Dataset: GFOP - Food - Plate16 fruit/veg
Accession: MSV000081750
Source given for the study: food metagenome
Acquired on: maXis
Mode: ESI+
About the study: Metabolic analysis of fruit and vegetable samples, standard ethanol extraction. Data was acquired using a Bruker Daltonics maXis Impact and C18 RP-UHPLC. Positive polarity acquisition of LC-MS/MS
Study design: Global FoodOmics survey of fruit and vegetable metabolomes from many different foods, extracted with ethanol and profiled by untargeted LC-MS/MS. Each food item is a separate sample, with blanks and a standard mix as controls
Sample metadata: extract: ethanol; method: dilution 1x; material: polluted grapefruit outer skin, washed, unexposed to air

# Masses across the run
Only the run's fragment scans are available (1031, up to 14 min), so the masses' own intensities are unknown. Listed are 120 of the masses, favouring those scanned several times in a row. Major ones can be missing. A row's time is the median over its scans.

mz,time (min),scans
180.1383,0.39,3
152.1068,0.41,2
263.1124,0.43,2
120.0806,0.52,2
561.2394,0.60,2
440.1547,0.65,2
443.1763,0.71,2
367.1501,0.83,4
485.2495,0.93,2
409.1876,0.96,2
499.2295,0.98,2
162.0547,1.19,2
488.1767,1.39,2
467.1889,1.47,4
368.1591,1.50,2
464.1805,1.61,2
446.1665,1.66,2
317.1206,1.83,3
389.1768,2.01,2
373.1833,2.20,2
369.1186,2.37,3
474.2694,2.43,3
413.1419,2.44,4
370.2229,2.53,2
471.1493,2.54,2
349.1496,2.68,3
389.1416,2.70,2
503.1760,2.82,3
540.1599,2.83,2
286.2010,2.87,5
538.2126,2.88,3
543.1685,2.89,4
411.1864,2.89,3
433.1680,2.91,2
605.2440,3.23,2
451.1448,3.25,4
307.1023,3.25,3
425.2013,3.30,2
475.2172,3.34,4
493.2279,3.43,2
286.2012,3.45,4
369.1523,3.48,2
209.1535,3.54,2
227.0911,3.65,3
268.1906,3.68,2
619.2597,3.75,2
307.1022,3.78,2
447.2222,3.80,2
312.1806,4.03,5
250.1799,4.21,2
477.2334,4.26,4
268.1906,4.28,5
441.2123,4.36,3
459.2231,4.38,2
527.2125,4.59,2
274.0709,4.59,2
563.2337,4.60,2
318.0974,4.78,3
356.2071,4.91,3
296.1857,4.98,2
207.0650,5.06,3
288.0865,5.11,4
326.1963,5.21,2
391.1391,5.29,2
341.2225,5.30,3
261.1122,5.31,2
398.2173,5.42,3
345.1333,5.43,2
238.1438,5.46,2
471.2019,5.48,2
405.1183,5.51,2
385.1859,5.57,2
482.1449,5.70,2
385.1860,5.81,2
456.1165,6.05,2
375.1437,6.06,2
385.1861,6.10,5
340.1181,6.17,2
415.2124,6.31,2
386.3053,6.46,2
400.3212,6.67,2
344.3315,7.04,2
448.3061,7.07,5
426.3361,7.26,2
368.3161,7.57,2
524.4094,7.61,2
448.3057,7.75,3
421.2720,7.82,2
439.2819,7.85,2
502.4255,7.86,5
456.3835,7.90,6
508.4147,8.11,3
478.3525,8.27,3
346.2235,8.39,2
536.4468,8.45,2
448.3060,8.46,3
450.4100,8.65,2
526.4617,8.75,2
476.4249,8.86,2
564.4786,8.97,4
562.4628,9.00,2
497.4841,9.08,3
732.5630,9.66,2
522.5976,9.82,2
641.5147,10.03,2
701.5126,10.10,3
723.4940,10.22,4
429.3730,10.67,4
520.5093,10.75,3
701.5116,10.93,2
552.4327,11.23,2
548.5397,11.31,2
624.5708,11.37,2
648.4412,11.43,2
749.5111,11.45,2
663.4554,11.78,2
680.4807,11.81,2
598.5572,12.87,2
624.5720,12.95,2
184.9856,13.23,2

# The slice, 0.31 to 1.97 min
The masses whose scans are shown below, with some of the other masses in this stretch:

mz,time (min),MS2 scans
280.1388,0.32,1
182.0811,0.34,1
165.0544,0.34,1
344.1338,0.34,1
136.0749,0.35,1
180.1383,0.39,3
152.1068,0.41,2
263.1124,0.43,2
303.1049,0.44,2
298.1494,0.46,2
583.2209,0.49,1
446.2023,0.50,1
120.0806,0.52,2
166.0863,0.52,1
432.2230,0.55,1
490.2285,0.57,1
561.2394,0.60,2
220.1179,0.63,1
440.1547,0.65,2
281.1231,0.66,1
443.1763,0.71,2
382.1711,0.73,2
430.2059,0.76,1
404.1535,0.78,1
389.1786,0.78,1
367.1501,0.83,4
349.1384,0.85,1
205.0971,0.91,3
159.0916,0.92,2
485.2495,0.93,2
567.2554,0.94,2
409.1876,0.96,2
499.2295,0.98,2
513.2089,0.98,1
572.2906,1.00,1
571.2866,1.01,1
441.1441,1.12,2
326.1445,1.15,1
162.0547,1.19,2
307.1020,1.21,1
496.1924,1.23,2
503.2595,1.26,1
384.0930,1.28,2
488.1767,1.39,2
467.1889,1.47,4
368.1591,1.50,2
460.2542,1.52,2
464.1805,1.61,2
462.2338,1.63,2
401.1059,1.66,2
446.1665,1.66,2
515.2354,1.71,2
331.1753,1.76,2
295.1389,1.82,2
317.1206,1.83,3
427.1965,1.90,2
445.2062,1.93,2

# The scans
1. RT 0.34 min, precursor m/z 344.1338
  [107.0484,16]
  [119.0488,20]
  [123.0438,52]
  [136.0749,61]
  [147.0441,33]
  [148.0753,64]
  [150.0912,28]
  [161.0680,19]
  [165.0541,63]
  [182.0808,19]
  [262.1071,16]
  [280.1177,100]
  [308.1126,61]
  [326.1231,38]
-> [M+H]+ of C15H21NO8; probably N-Fructosyl tyrosine, O=C(O)C(Cc1ccc(O)cc1)NCC1(O)OC(CO)C(O)C1O or a near isomer.
Ranked candidates for C15H21NO8 [M+H]+: N-(1-deoxy-fructopyranos-1-yl)-tyrosine betaine, O=C(O)C(Cc1ccc(O)cc1)NCC1(O)OCC(O)C(O)C1O (0.16); N-Fructosyl tyrosine, O=C(O)C(Cc1ccc(O)cc1)NCC1(O)OC(CO)C(O)C1O (0.16); O=C(O)C(Cc1ccc(O)cc1)NCC(=O)C(O)C(O)C(O)CO (0.04); not listed (0.64)

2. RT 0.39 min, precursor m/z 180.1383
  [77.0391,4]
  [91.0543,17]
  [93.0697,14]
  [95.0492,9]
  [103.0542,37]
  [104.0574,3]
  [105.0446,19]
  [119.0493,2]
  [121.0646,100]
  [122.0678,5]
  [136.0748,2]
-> Likely Candicine, C[N+](C)(C)CCc1ccc(O)cc1 (C11H18NO, [M]+).
Ranked candidates for C11H18NO [M]+: Candicine, C[N+](C)(C)CCc1ccc(O)cc1 (0.82); not listed (0.18)

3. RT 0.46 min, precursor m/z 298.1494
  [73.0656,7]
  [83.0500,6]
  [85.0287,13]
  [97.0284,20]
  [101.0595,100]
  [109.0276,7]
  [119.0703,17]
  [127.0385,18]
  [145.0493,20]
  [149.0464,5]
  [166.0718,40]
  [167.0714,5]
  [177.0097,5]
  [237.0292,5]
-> The ion is C11H24NO8+.

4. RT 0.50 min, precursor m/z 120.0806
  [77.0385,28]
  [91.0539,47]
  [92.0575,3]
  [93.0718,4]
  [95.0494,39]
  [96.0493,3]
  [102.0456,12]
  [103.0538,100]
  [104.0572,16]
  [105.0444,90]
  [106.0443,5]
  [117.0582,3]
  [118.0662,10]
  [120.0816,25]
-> Fragments: 103.0538 C8H7+, 91.0539 C7H7+, 77.0385 C6H5+. The ion is C8H10N+. Possibly formed in the source.

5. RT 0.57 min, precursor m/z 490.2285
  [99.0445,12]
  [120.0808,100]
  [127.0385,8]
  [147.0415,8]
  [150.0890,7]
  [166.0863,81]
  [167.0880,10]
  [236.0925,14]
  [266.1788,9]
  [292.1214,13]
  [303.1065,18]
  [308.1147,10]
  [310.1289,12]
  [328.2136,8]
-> Best ion formula, uncertain: C22H36NO11+. This spectrum alone may not be enough to confirm it.

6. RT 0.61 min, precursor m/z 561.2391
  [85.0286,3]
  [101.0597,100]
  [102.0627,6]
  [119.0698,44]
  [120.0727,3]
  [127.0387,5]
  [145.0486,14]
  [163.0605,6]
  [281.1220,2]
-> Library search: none. No formula scored well. Small ions: 119.0698 C5H11O3+, 101.0597 C5H9O2+.

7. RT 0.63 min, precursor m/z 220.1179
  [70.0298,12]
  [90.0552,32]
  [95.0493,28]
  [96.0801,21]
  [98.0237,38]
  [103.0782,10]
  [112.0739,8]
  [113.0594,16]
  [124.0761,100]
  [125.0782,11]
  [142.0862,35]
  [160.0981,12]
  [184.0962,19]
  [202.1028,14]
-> Fragment formulas: 142.0862 C7H12NO2+, 124.0761 C7H10NO+, 98.0237 C4H4NO2+. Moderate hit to pantothenic acid, C(O)C(C)(C)C(O)C(=O)NCCC(=O)O; C9H17NO5 as [M+H]+. The formula is firmer than the structure.

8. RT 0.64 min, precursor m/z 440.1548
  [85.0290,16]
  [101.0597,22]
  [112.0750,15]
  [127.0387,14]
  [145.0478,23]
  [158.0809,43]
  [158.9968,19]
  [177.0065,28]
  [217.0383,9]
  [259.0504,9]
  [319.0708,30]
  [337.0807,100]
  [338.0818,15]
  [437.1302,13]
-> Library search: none. No formula scored well. Small ions: 158.0809 C7H12NO3+, 127.0387 C6H7O3+, 101.0597 C5H9O2+.

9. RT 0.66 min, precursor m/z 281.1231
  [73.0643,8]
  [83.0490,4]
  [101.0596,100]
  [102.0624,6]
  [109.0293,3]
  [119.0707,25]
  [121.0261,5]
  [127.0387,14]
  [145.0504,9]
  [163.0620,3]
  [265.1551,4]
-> Assigned product ions: 119.0707 C5H11O3+, 101.0596 C5H9O2+. C11H21O8+; most likely C11H20O8 as [M+H]+. No structure assigned.
Ranked candidates for C11H20O8 [M+H]+: COC(=O)CCCOC1OC(CO)C(O)C(O)C1O (0.13); COC(=O)CC(C)OC1OC(CO)C(O)C(O)C1O (0.04); not listed (0.83)

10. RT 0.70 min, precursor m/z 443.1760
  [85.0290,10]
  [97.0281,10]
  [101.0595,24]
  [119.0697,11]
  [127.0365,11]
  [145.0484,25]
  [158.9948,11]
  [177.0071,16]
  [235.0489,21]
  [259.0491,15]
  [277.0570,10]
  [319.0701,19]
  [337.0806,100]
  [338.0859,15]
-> Fragment formulas: 119.0697 C5H11O3+, 101.0595 C5H9O2+, 97.0281 C5H5O2+, 85.0290 C4H5O2+. C17H31O13+; most likely C17H30O13 as [M+H]+. No structure assigned. Some main peaks are unassigned, so the spectrum may be mixed.

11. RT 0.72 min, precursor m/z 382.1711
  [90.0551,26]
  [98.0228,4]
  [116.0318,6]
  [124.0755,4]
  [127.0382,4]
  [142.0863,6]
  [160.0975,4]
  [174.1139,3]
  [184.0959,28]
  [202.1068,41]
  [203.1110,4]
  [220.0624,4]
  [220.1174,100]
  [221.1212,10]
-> [M+H]+ of C15H27NO10; a weak lead is CC(C)(COC1OC(CO)C(O)C(O)C1O)C(O)C(=O)NCCC(=O)O or something close to it.
Ranked candidates for C15H27NO10 [M+H]+: CC(C)(COC1OC(CO)C(O)C(O)C1O)C(O)C(=O)NCCC(=O)O (0.24); not listed (0.76)

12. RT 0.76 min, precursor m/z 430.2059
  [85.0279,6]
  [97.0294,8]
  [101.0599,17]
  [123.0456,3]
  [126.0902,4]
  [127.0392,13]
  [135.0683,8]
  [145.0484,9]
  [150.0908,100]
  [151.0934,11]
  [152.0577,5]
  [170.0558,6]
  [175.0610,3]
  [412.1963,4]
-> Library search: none. No formula scored well. Small ions: 170.0558 C6H8N3O3+, 150.0908 C9H12NO+, 127.0392 C6H7O3+, 101.0599 C5H9O2+, 85.0279 C4H5O2+.

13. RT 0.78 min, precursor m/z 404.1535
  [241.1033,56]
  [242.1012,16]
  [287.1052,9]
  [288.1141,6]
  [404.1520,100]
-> Elutes with scan 11, and the two masses fit one molecule, C15H27NO10, as [M+H]+ there and [M+Na]+ here. The ion is then C15H27NNaO10+.

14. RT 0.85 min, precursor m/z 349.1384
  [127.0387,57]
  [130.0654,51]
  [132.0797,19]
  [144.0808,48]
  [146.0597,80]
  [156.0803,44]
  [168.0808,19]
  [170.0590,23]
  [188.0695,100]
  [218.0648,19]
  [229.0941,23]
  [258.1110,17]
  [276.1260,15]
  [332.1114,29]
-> C17H21N2O6+; most likely C17H20N2O6 as [M+H]+. No structure assigned.

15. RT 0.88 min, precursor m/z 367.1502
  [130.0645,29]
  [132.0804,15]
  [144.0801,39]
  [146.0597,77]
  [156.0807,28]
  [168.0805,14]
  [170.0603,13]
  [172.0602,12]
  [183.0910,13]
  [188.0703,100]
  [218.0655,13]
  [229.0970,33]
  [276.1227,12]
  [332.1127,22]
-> Assigned ions: 188.0703 C11H10NO2+, 146.0597 C9H8NO+. Putatively 1-beta-D-Glucopyranosyl-L-tryptophan (C17H22N2O7, [M+H]+): NC(Cc1cn(C2OC(CO)C(O)C(O)C2O)c2ccccc12)C(=O)O

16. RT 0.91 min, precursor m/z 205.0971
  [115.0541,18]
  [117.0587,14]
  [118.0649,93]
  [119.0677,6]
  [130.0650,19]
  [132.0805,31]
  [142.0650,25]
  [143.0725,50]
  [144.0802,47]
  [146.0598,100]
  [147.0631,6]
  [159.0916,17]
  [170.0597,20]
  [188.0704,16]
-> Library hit: Tryptophan; C11H12N2O2; [M+H]+; NC(Cc1c[nH]c2ccccc12)C(=O)O.

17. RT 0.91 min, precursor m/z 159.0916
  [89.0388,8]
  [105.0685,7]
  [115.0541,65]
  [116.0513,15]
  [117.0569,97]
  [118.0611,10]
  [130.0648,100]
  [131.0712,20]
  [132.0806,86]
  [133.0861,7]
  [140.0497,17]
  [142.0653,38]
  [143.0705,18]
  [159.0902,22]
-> Fragment formulas: 132.0806 C9H10N+, 130.0648 C9H8N+. C10H11N2+; most likely C10H10N2 as [M+H]+. No structure assigned. Class: Indoles and derivatives.
Ranked candidates for C10H10N2 [M+H]+: 1,2,3,4-tetrahydropyrrolo[2,3-b]indole, c1ccc2c3c([nH]c2c1)NCC3 (0.39); 3-(aziridin-2-yl)-1H-indole, c1ccc2c(C3CN3)c[nH]c2c1 (0.10); 2-(1H-indol-3-yl)ethanimine, N=CCc1c[nH]c2ccccc12 (0.06); not listed (0.45)

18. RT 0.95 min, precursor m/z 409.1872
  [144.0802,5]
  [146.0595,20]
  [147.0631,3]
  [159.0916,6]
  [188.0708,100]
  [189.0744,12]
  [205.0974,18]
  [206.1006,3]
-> Comes out with scan 16, and together they fit one molecule, C11H12N2O2, as [M+H]+ there and [2M+H]+ here. So this ion is probably C22H25N4O4+.

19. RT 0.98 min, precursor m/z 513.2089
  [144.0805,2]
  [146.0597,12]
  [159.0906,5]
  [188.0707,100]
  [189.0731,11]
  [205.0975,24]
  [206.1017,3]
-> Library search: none. No formula scored well.

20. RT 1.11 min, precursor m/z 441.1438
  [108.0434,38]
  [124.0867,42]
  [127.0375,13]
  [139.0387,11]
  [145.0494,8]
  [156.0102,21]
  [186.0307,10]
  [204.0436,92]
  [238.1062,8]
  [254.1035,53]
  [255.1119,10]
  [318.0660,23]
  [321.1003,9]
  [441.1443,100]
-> Likely Cc1cc(C)nc(NS(=O)(=O)c2ccc(NC3OC(CO)C(O)C(O)C3O)cc2)n1 (C18H24N4O7S, [M+H]+). Class: Benzene and substituted derivatives.
Ranked candidates for C18H24N4O7S [M+H]+: Cc1cc(C)nc(NS(=O)(=O)c2ccc(NC3OC(CO)C(O)C(O)C3O)cc2)n1 (0.74); not listed (0.26)

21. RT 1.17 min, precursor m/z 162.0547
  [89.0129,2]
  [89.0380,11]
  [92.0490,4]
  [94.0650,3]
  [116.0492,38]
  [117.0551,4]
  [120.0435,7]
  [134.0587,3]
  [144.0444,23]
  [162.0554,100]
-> The ion is C9H8NO2+.

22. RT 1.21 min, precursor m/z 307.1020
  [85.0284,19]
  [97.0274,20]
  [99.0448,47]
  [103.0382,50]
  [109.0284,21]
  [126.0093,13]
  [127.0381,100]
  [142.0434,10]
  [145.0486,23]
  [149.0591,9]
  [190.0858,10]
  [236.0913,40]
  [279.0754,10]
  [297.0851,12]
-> Fragment formulas: 145.0486 C6H9O4+, 127.0381 C6H7O3+, 109.0284 C6H5O2+, 103.0382 C4H7O3+, 99.0448 C5H7O2+, 97.0274 C5H5O2+. C12H19O9+; most likely C12H18O9 as [M+H]+. No structure assigned.
Ranked candidates for C12H18O9 [M+H]+: CC(O)(CC(=O)O)CC(=O)OC(=O)CC(C)(O)CC(=O)O (0.10); not listed (0.90)

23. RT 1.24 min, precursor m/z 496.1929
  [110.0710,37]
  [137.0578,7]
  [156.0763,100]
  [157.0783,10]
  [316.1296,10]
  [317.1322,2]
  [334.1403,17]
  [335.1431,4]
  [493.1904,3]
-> Assigned ions: 156.0763 C6H10N3O2+, 110.0710 C5H8N3+. C22H30N3O10+; most likely C22H29N3O10 as [M+H]+. No structure assigned.
Ranked candidates for C22H29N3O10 [M+H]+: COc1ccc(CCC(=O)NC(Cc2cnc[nH]2)C(=O)O)c(OC2OC(CO)C(O)C(O)C2O)c1 (in silico) (0.13); COc1cc(CCC(=O)NC(Cc2cnc[nH]2)C(=O)O)ccc1OC1OC(CO)C(O)C(O)C1O (in silico) (0.06); not listed (0.81)

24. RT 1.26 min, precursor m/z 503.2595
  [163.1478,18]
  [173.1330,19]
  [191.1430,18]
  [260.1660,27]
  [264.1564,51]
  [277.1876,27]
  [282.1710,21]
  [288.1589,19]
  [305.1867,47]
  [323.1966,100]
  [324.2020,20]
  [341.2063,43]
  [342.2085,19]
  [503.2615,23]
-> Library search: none. No formula scored well. Neutral losses: C6H10O5 to 341.2063, C6H12O6 to 323.1966. Small ions: 163.1478 C12H19+.

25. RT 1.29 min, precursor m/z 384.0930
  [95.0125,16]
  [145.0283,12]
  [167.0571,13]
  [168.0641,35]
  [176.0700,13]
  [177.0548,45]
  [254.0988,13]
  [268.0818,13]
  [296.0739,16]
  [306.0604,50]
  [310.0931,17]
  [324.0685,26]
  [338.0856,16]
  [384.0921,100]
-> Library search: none. No formula scored well. Neutral losses: C2H2O3 to 310.0931. Small ions: 95.0125 C5H3O2+.

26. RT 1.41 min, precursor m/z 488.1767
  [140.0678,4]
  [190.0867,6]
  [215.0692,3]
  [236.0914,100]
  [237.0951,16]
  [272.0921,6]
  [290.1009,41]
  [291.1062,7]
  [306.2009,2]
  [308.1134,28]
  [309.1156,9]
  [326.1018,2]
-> C21H30NO12+; most likely C21H29NO12 as [M+H]+. No structure assigned.

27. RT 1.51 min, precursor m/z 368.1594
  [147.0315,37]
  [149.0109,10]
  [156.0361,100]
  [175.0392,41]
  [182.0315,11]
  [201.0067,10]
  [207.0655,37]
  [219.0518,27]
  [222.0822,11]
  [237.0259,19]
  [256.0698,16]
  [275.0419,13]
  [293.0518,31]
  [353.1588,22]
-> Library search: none. No formula scored well.

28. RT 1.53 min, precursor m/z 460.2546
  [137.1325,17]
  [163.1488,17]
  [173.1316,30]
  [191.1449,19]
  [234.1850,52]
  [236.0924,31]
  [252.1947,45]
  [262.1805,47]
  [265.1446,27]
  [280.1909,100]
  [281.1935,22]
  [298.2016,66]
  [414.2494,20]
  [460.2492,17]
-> Best ion formula, uncertain: C22H38NO9+.

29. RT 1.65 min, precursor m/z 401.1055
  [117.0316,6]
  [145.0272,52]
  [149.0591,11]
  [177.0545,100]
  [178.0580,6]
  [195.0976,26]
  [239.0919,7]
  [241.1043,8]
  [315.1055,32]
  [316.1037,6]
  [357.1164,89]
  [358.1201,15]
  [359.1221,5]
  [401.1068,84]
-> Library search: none. No formula scored well. Neutral losses: CO2 to 357.1164, C3H2O3 to 315.1055.

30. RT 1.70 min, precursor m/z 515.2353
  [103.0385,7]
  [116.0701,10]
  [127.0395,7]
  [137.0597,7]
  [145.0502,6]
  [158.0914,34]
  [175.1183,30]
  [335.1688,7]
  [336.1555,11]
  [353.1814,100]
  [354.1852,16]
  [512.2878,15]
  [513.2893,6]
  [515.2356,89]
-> Fragment formulas: 175.1183 C6H15N4O2+, 158.0914 C6H12N3O2+. C22H35N4O10+; most likely C22H34N4O10 as [M+H]+. No structure assigned.

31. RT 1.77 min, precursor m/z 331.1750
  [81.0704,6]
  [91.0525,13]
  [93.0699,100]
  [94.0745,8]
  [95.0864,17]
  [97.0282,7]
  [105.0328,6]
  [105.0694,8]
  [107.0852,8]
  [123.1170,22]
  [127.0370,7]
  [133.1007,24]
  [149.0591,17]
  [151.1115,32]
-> Best ion formula, uncertain: C16H27O7+.

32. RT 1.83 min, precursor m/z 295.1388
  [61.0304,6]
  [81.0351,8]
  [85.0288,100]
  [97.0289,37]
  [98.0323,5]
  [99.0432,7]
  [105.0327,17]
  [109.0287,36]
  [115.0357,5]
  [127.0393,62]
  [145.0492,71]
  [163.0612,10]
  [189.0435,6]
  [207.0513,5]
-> Peaks explained: 145.0492 C6H9O4+, 127.0393 C6H7O3+, 85.0288 C4H5O2+. C12H23O8+; most likely C12H22O8 as [M+H]+. No structure assigned.

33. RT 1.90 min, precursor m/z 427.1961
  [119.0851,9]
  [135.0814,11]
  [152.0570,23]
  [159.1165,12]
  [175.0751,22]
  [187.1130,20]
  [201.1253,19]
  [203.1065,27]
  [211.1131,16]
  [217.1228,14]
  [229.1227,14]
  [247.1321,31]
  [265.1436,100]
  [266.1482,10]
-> C21H31O9+; most likely C21H30O9 as [M+H]+. No structure assigned.

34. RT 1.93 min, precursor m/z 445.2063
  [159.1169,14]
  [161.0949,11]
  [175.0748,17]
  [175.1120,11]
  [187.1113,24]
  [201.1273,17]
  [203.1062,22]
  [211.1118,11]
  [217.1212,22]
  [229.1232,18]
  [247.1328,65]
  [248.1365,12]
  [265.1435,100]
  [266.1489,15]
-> C21H32O10, [M+H]+: CC(C=CC1(O)C2(C)COC1(C)CC(OC1OC(CO)C(O)C(O)C1O)C2)=CC(=O)O or an isomer (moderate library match).

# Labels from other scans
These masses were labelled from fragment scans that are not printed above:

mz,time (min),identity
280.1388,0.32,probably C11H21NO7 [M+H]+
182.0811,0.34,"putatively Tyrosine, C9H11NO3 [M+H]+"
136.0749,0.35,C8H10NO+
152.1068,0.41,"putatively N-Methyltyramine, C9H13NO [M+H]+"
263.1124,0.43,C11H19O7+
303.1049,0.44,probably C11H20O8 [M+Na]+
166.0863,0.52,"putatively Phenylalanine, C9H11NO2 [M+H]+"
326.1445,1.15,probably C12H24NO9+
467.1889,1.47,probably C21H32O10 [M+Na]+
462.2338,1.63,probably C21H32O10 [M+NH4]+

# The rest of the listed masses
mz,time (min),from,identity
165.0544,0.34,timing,probably [M+H-NH3]+ of the molecule that gives 182.0811 (putatively Tyrosine)
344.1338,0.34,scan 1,"likely N-Fructosyl tyrosine or an isomer, C15H21NO8 [M+H]+"
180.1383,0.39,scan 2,"likely Candicine, C11H18NO [M]+"
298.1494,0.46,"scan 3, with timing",probably [M+NH4]+ of the molecule that gives 303.1049 (C11H20O8)
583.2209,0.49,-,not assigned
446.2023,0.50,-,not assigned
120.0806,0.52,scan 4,C8H10N+
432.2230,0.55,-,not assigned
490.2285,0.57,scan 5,tentatively C22H36NO11+
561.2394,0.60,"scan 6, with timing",probably [2M+H]+ of the molecule that gives 281.1231 (C11H20O8)
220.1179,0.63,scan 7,"tentatively pantothenic acid or an isomer, C9H17NO5 [M+H]+"
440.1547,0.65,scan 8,not assigned
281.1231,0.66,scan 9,probably C11H20O8 [M+H]+
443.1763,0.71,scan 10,probably C17H30O13 [M+H]+ (the spectrum may be mixed)
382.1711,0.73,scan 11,"tentatively CC(C)(COC1OC(CO)C(O)C(O)C1O)C(O)C(=O)NCCC(=O)O or an isomer, C15H27NO10 [M+H]+"
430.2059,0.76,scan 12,not assigned
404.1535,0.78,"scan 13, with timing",probably [M+Na]+ of the molecule that gives 382.1711 (C15H27NO10)
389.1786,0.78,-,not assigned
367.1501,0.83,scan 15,"putatively 1-beta-D-Glucopyranosyl-L-tryptophan, C17H22N2O7 [M+H]+"
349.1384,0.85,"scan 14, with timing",probably [M+H-H2O]+ of the molecule that gives 367.1501 (putatively 1-beta-D-Glucopyranosyl-L-tryptophan)
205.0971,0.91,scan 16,"putatively Tryptophan, C11H12N2O2 [M+H]+"
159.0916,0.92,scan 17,probably C10H10N2 [M+H]+
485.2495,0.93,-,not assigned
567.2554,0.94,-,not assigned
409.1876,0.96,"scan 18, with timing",probably [2M+H]+ of the molecule that gives 205.0971 (putatively Tryptophan)
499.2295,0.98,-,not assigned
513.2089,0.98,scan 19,not assigned
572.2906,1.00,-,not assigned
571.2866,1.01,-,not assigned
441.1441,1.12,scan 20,"likely Cc1cc(C)nc(NS(=O)(=O)c2ccc(NC3OC(CO)C(O)C(O)C3O)cc2)n1, C18H24N4O7S [M+H]+"
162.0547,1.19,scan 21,C9H8NO2+
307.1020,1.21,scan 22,probably C12H18O9 [M+H]+
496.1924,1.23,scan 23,probably C22H29N3O10 [M+H]+
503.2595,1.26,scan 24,not assigned
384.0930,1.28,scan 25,not assigned
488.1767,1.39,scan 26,probably C21H29NO12 [M+H]+
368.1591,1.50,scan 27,not assigned
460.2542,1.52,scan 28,tentatively C22H38NO9+
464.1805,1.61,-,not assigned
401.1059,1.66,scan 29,not assigned
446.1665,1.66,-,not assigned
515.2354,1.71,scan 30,probably C22H34N4O10 [M+H]+
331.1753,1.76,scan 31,tentatively C16H27O7+
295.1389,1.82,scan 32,probably C12H22O8 [M+H]+
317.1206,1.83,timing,probably [M+Na]+ of the molecule that gives 295.1389 (C12H22O8)
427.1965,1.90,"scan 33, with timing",probably [M+H-H2O]+ of the molecule that gives 445.2062 (C21H32O10)
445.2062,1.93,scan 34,"tentatively CC(C=CC1(O)C2(C)COC1(C)CC(OC1OC(CO)C(O)C(O)C1O)C2)=CC(=O)O or an isomer, C21H32O10 [M+H]+"

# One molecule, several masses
- At 0.34 min, 2 masses probably come from one molecule, putatively Tyrosine (C9H11NO3): 182.0811 [M+H]+ and 165.0544 [M+H-NH3]+.
- At 0.44 min, 2 masses probably come from one molecule, C11H20O8: 303.1049 [M+Na]+ and 298.1494 [M+NH4]+.
- At 0.66 min, 2 masses probably come from one molecule, C11H20O8: 281.1231 [M+H]+ and 561.2394 [2M+H]+.
- At 0.73 min, 2 masses probably come from one molecule, tentatively CC(C)(COC1OC(CO)C(O)C(O)C1O)C(O)C(=O)NCCC(=O)O or an isomer (C15H27NO10): 382.1711 [M+H]+ and 404.1535 [M+Na]+.
- At 0.83 min, 2 masses probably come from one molecule, putatively 1-beta-D-Glucopyranosyl-L-tryptophan (C17H22N2O7): 367.1501 [M+H]+ and 349.1384 [M+H-H2O]+.
- At 0.91 min, 2 masses probably come from one molecule, putatively Tryptophan (C11H12N2O2): 205.0971 [M+H]+ and 409.1876 [2M+H]+.
- At 1.82 min, 2 masses probably come from one molecule, C12H22O8: 295.1389 [M+H]+ and 317.1206 [M+Na]+.
- At 1.93 min, 2 masses probably come from one molecule, tentatively CC(C=CC1(O)C2(C)COC1(C)CC(OC1OC(CO)C(O)C(O)C1O)C2)=CC(=O)O or an isomer (C21H32O10): 445.2062 [M+H]+ and 427.1965 [M+H-H2O]+.